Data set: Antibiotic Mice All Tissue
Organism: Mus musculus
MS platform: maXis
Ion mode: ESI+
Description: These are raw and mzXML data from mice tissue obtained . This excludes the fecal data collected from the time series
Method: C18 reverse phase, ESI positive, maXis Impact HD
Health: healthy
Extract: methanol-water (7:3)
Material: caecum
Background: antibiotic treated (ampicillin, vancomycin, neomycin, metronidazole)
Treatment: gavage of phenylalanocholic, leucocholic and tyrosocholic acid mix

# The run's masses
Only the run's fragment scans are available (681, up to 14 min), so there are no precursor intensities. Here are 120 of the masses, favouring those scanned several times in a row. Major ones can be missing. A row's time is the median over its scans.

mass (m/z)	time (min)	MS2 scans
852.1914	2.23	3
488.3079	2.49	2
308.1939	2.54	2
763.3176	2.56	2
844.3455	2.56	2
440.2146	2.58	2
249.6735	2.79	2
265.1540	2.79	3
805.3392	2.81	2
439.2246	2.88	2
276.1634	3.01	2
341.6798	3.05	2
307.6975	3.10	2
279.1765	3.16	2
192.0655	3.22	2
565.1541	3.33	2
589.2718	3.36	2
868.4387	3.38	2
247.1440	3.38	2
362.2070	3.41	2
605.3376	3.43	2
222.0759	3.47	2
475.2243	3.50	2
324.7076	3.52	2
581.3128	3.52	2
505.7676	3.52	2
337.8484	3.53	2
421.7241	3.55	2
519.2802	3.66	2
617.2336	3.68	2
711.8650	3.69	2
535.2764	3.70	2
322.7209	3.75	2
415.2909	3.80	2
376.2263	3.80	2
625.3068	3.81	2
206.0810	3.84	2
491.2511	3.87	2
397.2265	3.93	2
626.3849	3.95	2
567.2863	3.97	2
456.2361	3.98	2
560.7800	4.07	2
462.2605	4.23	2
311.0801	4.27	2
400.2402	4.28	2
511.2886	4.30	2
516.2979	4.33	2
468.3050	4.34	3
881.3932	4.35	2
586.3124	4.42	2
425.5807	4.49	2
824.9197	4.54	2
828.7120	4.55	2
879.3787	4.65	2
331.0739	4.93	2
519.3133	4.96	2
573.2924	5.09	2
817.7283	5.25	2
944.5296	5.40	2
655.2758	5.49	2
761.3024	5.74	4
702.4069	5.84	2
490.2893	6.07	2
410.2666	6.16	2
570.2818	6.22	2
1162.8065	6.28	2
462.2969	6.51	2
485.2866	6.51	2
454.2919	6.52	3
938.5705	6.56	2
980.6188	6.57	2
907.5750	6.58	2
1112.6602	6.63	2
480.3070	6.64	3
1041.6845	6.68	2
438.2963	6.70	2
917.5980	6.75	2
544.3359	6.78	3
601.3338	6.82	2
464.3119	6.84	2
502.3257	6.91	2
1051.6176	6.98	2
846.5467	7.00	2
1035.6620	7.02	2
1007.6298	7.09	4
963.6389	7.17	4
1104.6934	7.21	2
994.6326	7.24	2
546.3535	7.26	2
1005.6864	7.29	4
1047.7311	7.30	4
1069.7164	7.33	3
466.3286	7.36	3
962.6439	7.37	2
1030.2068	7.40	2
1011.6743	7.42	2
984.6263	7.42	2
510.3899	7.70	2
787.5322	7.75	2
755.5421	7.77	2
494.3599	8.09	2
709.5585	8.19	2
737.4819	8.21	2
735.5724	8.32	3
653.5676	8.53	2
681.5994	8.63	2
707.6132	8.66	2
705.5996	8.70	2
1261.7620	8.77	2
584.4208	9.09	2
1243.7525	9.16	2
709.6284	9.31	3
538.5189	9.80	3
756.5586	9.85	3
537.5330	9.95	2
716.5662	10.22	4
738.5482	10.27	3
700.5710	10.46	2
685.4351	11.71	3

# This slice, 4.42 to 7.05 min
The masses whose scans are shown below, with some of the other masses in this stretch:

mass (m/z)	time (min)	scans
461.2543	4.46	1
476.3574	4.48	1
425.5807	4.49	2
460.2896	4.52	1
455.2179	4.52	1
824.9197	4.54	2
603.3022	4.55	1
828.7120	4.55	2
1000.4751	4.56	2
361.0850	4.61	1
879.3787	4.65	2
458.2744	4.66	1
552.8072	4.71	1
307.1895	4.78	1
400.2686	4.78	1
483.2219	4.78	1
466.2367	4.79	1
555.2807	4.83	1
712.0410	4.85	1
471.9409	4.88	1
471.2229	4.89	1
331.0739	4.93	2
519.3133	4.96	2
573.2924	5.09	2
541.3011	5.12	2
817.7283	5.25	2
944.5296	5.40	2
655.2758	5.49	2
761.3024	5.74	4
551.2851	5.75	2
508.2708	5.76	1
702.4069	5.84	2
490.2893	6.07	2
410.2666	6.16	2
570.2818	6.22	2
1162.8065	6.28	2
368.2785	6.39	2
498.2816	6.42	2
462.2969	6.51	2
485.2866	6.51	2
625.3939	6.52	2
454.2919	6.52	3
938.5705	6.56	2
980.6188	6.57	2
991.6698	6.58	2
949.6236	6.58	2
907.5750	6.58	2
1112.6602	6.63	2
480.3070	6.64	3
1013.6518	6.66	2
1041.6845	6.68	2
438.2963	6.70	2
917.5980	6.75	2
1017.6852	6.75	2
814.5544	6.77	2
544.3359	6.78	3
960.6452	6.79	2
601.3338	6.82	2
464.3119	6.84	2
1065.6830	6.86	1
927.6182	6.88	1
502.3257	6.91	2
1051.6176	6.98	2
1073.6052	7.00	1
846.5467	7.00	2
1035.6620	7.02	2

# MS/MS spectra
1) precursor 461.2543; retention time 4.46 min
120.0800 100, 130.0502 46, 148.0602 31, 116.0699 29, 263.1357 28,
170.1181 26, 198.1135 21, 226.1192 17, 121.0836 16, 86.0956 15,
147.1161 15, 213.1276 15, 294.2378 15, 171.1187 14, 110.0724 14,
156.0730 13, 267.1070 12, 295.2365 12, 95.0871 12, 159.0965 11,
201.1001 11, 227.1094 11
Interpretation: By mass alone: 170.1181 C9H16NO2+, 147.1161 C11H15+, 130.0502 C5H8NO3+, 120.0800 C8H10N+, 116.0699 C5H10NO2+, 86.0956 C5H12N+. Often a marker: 120.0800 (phenylalanine immonium), 86.0956 (leucine or isoleucine immonium); isomers are possible.

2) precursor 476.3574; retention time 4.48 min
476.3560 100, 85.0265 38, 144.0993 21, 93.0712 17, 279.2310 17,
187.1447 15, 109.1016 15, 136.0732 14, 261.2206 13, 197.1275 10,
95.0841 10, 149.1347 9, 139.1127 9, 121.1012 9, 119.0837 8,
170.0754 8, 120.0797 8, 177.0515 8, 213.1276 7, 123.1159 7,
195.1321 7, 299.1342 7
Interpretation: By mass alone: 123.1159 C9H15+, 121.1012 C9H13+, 120.0797 C8H10N+, 109.1016 C8H13+. Often a marker: 120.0797 (phenylalanine immonium); isomers are possible.

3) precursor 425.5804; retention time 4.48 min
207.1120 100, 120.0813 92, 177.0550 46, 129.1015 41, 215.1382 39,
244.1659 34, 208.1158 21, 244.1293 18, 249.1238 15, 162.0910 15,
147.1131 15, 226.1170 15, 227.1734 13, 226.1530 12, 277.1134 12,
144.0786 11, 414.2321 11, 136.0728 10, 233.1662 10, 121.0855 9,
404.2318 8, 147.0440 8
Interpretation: By mass alone: 120.0813 C8H10N+. Often a marker: 120.0813 (phenylalanine immonium); isomers are possible.

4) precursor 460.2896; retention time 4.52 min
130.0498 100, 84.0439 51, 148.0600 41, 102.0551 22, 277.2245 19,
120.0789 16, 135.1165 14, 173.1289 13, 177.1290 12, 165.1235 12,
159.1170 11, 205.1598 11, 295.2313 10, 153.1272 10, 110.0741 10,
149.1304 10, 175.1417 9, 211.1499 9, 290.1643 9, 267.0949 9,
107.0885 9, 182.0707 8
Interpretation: Best ion formula, uncertain: C23H42NO8+.
Assigned peaks:
- 84.0439 C4H6NO+
- 102.0551 C4H8NO2+
- 130.0498 C5H8NO3+
- 135.1165 C10H15+
- 148.0600 C5H10NO4+
- 153.1272 C10H17O+
- 159.1170 C12H15+

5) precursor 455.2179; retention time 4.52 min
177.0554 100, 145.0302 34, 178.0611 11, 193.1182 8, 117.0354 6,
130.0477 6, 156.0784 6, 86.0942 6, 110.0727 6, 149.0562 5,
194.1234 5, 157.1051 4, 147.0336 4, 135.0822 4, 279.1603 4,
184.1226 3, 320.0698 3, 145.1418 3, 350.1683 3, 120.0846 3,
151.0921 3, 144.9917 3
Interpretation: Likely formula C25H30N2O6 ([M+H]+, ion C25H31N2O6+). A better scan would help confirm this.
Assigned peaks:
- 149.0562 C4H9N2O4+
- 177.0554 C10H9O3+
- 193.1182 C7H17N2O4+
Candidates for C25H30N2O6 [M+H]+, with the chance of each:
- COc1cc(C=CC(=O)CC(=O)C=Cc2ccc(OCCN)c(OC)c2)ccc1OCCN, p=7%
- COc1cc(C=CC(=O)N(C)CCCN(C)C(=O)C=Cc2ccc(O)c(OC)c2)ccc1O, p=3%
- none of these, p=90%

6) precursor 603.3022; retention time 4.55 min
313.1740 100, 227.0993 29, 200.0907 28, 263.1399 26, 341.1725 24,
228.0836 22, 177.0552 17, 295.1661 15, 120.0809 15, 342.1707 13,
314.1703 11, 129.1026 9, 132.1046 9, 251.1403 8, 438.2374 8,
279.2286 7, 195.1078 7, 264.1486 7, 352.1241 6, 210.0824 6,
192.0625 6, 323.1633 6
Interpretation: Likely formula C30H42N4O9 ([M+H]+, ion C30H43N4O9+). A better scan would help confirm this.
Assigned peaks:
- 120.0809 C8H10N+
- 129.1026 C6H13N2O+
- 177.0552 C10H9O3+
- 195.1078 C5H15N4O4+
- 200.0907 C9H14NO4+
- 263.1399 C14H19N2O3+
- 264.1486 C17H18N3+
- 279.2286 C13H31N2O4+
- 295.1661 C15H23N2O4+
- 313.1740 C15H25N2O5+
- 314.1703 C14H24N3O5+
- 323.1633 C21H23O3+
- 342.1707 C20H24NO4+
- 438.2374 C25H32N3O4+ (loss of C5H11NO5)

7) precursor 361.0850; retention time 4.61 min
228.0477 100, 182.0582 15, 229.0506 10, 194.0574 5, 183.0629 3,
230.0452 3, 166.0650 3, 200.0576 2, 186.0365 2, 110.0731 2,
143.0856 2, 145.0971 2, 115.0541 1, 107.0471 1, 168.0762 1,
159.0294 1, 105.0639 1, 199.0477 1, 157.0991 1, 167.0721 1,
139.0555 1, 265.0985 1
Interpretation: Likely formula C17H16N2O5S ([M+H]+, ion C17H17N2O5S+).
Assigned peaks:
- 228.0477 C13H10NOS+ (loss of C4H7NO4)

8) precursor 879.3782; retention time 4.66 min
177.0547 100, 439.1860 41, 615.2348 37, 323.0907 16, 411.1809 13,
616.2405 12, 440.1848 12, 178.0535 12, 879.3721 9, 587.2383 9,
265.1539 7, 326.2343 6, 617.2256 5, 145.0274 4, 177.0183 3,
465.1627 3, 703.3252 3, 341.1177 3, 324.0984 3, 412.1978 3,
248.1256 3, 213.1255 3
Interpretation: Likely formula C48H54N4O12 ([M+H]+, ion C48H55N4O12+).
Assigned peaks:
- 145.0274 C9H5O2+
- 177.0547 C10H9O3+
- 265.1539 C14H21N2O3+
- 439.1860 C24H27N2O6+
- 587.2383 C33H35N2O8+
- 879.3721 C48H55N4O12+ precursor

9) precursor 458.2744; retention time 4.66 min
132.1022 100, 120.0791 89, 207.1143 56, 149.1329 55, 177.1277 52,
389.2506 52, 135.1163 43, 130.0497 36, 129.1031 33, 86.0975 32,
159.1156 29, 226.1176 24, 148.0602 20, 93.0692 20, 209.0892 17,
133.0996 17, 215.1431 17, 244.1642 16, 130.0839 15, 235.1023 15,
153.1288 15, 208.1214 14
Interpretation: Best ion formula, uncertain: C23H40NO8+.
Assigned peaks:
- 93.0692 C7H9+
- 135.1163 C10H15+
- 149.1329 C11H17+
- 177.1277 C12H17O+
- 215.1431 C15H19O+
- 389.2506 C20H37O7+ (loss of C3H3NO)

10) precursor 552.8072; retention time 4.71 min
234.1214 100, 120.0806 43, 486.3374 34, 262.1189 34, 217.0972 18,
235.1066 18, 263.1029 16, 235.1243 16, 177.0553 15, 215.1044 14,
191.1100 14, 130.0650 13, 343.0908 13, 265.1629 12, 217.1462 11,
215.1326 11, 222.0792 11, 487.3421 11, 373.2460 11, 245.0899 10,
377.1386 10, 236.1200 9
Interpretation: By mass alone: 130.0650 C9H8N+, 120.0806 C8H10N+. Often a marker: 120.0806 (phenylalanine immonium); isomers are possible.

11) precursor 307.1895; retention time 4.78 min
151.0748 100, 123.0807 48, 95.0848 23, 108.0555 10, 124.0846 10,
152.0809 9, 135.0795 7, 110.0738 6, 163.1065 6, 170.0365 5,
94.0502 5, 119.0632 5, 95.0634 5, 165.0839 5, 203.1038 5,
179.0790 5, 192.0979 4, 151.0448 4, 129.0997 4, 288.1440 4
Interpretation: Likely formula C18H26O4 ([M+H]+, ion C18H27O4+). A better scan would help confirm this.
Assigned peaks:
- 95.0848 C7H11+
- 123.0807 C8H11O+ (loss of C10H16O3)
- 135.0795 C9H11O+ (loss of C9H16O3)
- 151.0748 C9H11O2+ (loss of C9H16O2)
Candidates for C18H26O4 [M+H]+, with the chance of each:
- 5'-Carboxy-gamma-chromanol, Cc1c(O)cc2c(c1C)OC(C)(CCCC(C)C(=O)O)CC2, p=31%
- none of these, p=69%

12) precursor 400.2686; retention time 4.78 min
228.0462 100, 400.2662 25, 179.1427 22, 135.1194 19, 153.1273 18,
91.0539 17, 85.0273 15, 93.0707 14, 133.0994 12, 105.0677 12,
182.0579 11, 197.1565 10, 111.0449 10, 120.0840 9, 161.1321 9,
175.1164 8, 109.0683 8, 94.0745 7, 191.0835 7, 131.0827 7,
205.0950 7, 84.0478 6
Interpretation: Best ion formula, uncertain: C21H38NO6+. Much of the strong signal is not assigned to this ion.

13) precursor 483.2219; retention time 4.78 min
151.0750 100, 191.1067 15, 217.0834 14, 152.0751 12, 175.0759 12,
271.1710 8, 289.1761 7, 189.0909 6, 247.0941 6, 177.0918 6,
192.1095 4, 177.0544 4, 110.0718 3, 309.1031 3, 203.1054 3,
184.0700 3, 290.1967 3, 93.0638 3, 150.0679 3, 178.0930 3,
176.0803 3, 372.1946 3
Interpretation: Best ion formula, uncertain: C24H35O10+. This ion alone may not settle the call.
Assigned peaks:
- 151.0750 C9H11O2+
- 175.0759 C11H11O2+
- 189.0909 C12H13O2+
- 191.1067 C12H15O2+

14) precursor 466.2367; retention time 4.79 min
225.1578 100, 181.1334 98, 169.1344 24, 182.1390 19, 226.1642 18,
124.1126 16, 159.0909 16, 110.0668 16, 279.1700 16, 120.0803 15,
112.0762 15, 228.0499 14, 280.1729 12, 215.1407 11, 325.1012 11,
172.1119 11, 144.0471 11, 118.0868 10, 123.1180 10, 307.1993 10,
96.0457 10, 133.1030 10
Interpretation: Likely formula C23H35N3O5S ([M+H]+, ion C23H36N3O5S+). A better scan would help confirm this.
Assigned peaks:
- 112.0762 C6H10NO+
- 118.0868 C5H12NO2+
- 120.0803 C8H10N+
- 124.1126 C8H14N+
- 144.0471 C6H10NOS+
- 159.0909 C10H11N2+
- 172.1119 C12H14N+
- 181.1334 C10H17N2O+
- 215.1407 C13H17N3+•
- 279.1700 C15H23N2O3+ (loss of C8H13NO2S)
- 280.1729 C16H26NOS+ (loss of C7H10N2O4)

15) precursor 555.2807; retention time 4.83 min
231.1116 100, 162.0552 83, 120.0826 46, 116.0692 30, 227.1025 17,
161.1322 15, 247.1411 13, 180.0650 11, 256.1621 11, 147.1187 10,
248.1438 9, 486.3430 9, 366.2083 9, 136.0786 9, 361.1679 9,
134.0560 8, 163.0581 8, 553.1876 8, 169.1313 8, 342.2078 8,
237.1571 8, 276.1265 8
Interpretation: Likely formula C29H38N4O7 ([M+H]+, ion C29H39N4O7+). A better scan would help confirm this.
Assigned peaks:
- 134.0560 C3H8N3O3+
- 161.1322 C12H17+
- 162.0552 C9H8NO2+
- 180.0650 C9H10NO3+
- 227.1025 C10H15N2O4+
- 231.1116 C13H15N2O2+
- 248.1438 C18H18N+
- 361.1679 C26H21N2+
Candidates for C29H38N4O7 [M+H]+, with the chance of each:
- CC(C)CC(N)C(=O)NC(C(=O)NC(Cc1ccccc1)C(=O)N1CCCC1C(=O)O)C(O)c1ccc(O)cc1 (in silico), p=10%
- none of these, p=90%

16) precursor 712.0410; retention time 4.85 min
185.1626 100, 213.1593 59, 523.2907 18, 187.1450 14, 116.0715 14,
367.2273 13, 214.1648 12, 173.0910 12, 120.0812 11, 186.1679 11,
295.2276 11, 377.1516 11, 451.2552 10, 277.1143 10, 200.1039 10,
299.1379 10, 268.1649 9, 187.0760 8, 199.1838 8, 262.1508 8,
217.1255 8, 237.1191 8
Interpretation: By mass alone: 173.0910 C7H13N2O3+, 120.0812 C8H10N+.

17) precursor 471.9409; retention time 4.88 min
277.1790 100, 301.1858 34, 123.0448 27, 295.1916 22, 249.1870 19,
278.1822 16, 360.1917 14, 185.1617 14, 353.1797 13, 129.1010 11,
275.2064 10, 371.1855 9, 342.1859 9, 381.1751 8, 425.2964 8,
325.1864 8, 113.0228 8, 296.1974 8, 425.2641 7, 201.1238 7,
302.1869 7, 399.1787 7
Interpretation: By mass alone: 123.0448 C7H7O2+, 113.0228 C5H5O3+.

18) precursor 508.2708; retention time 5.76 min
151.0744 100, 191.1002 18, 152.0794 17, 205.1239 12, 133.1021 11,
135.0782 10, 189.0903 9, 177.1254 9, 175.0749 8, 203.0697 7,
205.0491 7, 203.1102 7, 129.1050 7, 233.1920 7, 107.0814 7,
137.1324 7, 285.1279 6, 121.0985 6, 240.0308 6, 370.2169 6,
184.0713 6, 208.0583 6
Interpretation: By mass alone: 137.1324 C10H17+, 107.0814 C3H11N2O2+.

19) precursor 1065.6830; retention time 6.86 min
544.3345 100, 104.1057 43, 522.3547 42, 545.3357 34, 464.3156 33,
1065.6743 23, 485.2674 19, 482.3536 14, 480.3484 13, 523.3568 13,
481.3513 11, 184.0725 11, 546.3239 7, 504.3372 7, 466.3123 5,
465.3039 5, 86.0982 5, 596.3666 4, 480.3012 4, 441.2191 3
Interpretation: Composition C52H104N2NaO14P2+; not identified further. A better scan would help confirm this. Much of the strong signal is not assigned to this ion.

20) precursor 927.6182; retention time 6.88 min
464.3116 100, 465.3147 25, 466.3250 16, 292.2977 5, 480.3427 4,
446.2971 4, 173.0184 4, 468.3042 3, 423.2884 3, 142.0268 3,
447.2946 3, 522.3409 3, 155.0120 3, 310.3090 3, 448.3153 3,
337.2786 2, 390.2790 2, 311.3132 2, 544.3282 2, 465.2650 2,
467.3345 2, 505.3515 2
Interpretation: Tentatively the lipid LPE O-18:2 (C23H46NO6P, [2M+H]+). This ion alone may not settle the call.
Assigned peaks:
- 464.3116 C23H47NO6P+
- 480.3427 C24H51NO6P+

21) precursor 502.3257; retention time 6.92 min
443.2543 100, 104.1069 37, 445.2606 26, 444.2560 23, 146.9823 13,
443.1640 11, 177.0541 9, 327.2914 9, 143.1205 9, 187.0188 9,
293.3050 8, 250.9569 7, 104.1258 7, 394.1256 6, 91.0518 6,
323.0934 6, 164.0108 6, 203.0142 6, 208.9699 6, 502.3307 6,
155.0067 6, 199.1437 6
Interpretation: Likely formula C24H50NO6P ([M+Na]+, ion C24H50NNaO6P+). Likely class: Glycerophospholipids.
Assigned peaks:
- 104.1069 C5H14NO+
- 146.9823 C2H5NaO4P+
- 177.0541 C10H9O3+
- 443.2543 C21H41NaO6P+ (loss of C3H9N)
- 502.3307 C24H50NNaO6P+ precursor

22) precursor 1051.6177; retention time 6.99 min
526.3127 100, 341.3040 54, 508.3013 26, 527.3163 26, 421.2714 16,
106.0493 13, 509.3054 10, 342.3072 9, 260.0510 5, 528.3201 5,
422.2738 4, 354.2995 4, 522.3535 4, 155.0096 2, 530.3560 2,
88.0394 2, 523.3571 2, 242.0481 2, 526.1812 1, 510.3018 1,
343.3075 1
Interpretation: Composition C48H97N2O18P2+; not identified further. Much of the strong signal is not assigned to this ion.

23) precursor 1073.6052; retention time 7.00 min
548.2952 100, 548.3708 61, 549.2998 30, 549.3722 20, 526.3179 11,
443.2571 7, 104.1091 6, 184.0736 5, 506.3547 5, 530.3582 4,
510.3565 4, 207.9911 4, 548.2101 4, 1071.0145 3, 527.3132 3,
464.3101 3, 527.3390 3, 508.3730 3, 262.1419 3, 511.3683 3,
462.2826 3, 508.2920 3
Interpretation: Best ion formula, uncertain: C48H96N2NaO18P2+. A better scan would help confirm this. Much of the strong signal is not assigned to this ion.

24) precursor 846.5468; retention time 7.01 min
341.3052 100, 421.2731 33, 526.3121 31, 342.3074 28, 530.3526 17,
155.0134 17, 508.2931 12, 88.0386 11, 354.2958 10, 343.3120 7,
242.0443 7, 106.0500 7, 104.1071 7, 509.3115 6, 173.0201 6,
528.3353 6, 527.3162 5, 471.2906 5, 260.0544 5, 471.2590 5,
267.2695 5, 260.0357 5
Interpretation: Tentatively the lipid PS 38:3;O2 (C44H80NO12P, [M+H]+).
Assigned peaks:
- 88.0386 C3H6NO2+
- 104.1071 C5H14NO+
- 106.0500 C3H8NO3+
- 173.0201 C3H10O6P+
- 242.0443 C13H8NO4+
- 260.0544 C13H10NO5+
- 341.3052 C21H41O3+
- 471.2590 C24H39O9+
- 508.2931 C28H45O6P+•
- 509.3115 C28H45O8+
- 526.3121 C24H49NO9P+

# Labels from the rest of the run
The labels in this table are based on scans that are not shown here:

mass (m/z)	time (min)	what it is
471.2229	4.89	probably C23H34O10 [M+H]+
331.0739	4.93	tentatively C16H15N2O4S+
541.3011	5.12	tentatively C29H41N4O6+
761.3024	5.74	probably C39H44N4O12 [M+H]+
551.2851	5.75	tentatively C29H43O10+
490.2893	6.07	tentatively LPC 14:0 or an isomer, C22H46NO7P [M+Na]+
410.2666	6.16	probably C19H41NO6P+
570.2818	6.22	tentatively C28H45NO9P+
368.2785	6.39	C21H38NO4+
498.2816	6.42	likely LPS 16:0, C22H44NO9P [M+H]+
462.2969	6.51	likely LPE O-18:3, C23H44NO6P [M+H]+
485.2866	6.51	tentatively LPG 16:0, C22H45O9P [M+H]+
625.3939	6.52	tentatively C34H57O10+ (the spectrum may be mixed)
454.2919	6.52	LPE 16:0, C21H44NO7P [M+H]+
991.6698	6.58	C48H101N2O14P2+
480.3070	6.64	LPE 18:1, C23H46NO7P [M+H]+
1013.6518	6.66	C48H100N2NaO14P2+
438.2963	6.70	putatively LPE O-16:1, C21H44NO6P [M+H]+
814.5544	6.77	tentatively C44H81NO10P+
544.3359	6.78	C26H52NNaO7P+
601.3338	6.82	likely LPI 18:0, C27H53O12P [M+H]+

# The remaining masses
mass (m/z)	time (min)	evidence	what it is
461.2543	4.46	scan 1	not assigned
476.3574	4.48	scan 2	not assigned
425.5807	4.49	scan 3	not assigned
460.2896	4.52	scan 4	tentatively C23H42NO8+
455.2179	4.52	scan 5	probably C25H30N2O6 [M+H]+
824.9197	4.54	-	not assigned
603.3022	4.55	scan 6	probably C30H42N4O9 [M+H]+
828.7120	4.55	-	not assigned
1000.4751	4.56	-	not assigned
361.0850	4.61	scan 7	probably C17H16N2O5S [M+H]+
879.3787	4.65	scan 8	probably C48H54N4O12 [M+H]+
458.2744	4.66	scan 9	tentatively C23H40NO8+
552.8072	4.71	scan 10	not assigned
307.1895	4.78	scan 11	probably C18H26O4 [M+H]+
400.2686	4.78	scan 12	tentatively C21H38NO6+ (the spectrum may be mixed)
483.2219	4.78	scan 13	tentatively C24H35O10+
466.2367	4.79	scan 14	probably C23H35N3O5S [M+H]+
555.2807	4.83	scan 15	probably C29H38N4O7 [M+H]+
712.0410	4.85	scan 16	not assigned
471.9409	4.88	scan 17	not assigned
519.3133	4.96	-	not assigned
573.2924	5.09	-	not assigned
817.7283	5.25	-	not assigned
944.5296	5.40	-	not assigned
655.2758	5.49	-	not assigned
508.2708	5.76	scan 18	not assigned
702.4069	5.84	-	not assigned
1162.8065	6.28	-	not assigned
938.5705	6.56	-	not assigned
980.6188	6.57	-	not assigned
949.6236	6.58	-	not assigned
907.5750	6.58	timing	probably [2M+H]+ of the molecule that gives 454.2919 (LPE 16:0)
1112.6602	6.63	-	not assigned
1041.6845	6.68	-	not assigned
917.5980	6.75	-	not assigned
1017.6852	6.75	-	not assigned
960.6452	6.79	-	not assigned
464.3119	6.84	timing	probably [M+H]+ of the molecule that gives 927.6182 (tentatively LPE O-18:2)
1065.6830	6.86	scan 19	probably C52H104N2NaO14P2+ (the spectrum may be mixed)
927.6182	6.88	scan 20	tentatively LPE O-18:2, C23H46NO6P [2M+H]+
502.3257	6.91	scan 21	probably C24H50NO6P [M+Na]+
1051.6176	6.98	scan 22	probably C48H97N2O18P2+ (the spectrum may be mixed)
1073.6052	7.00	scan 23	tentatively C48H96N2NaO18P2+ (the spectrum may be mixed)
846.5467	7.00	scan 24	tentatively PS 38:3;O2, C44H80NO12P [M+H]+
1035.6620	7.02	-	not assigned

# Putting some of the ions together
- At 6.52 min, 2 masses probably come from one molecule, LPE 16:0 (C21H44NO7P): 454.2919 [M+H]+ and 907.5750 [2M+H]+.
- At 6.88 min, 2 masses probably come from one molecule, tentatively LPE O-18:2 (C23H46NO6P): 927.6182 [2M+H]+ and 464.3119 [M+H]+.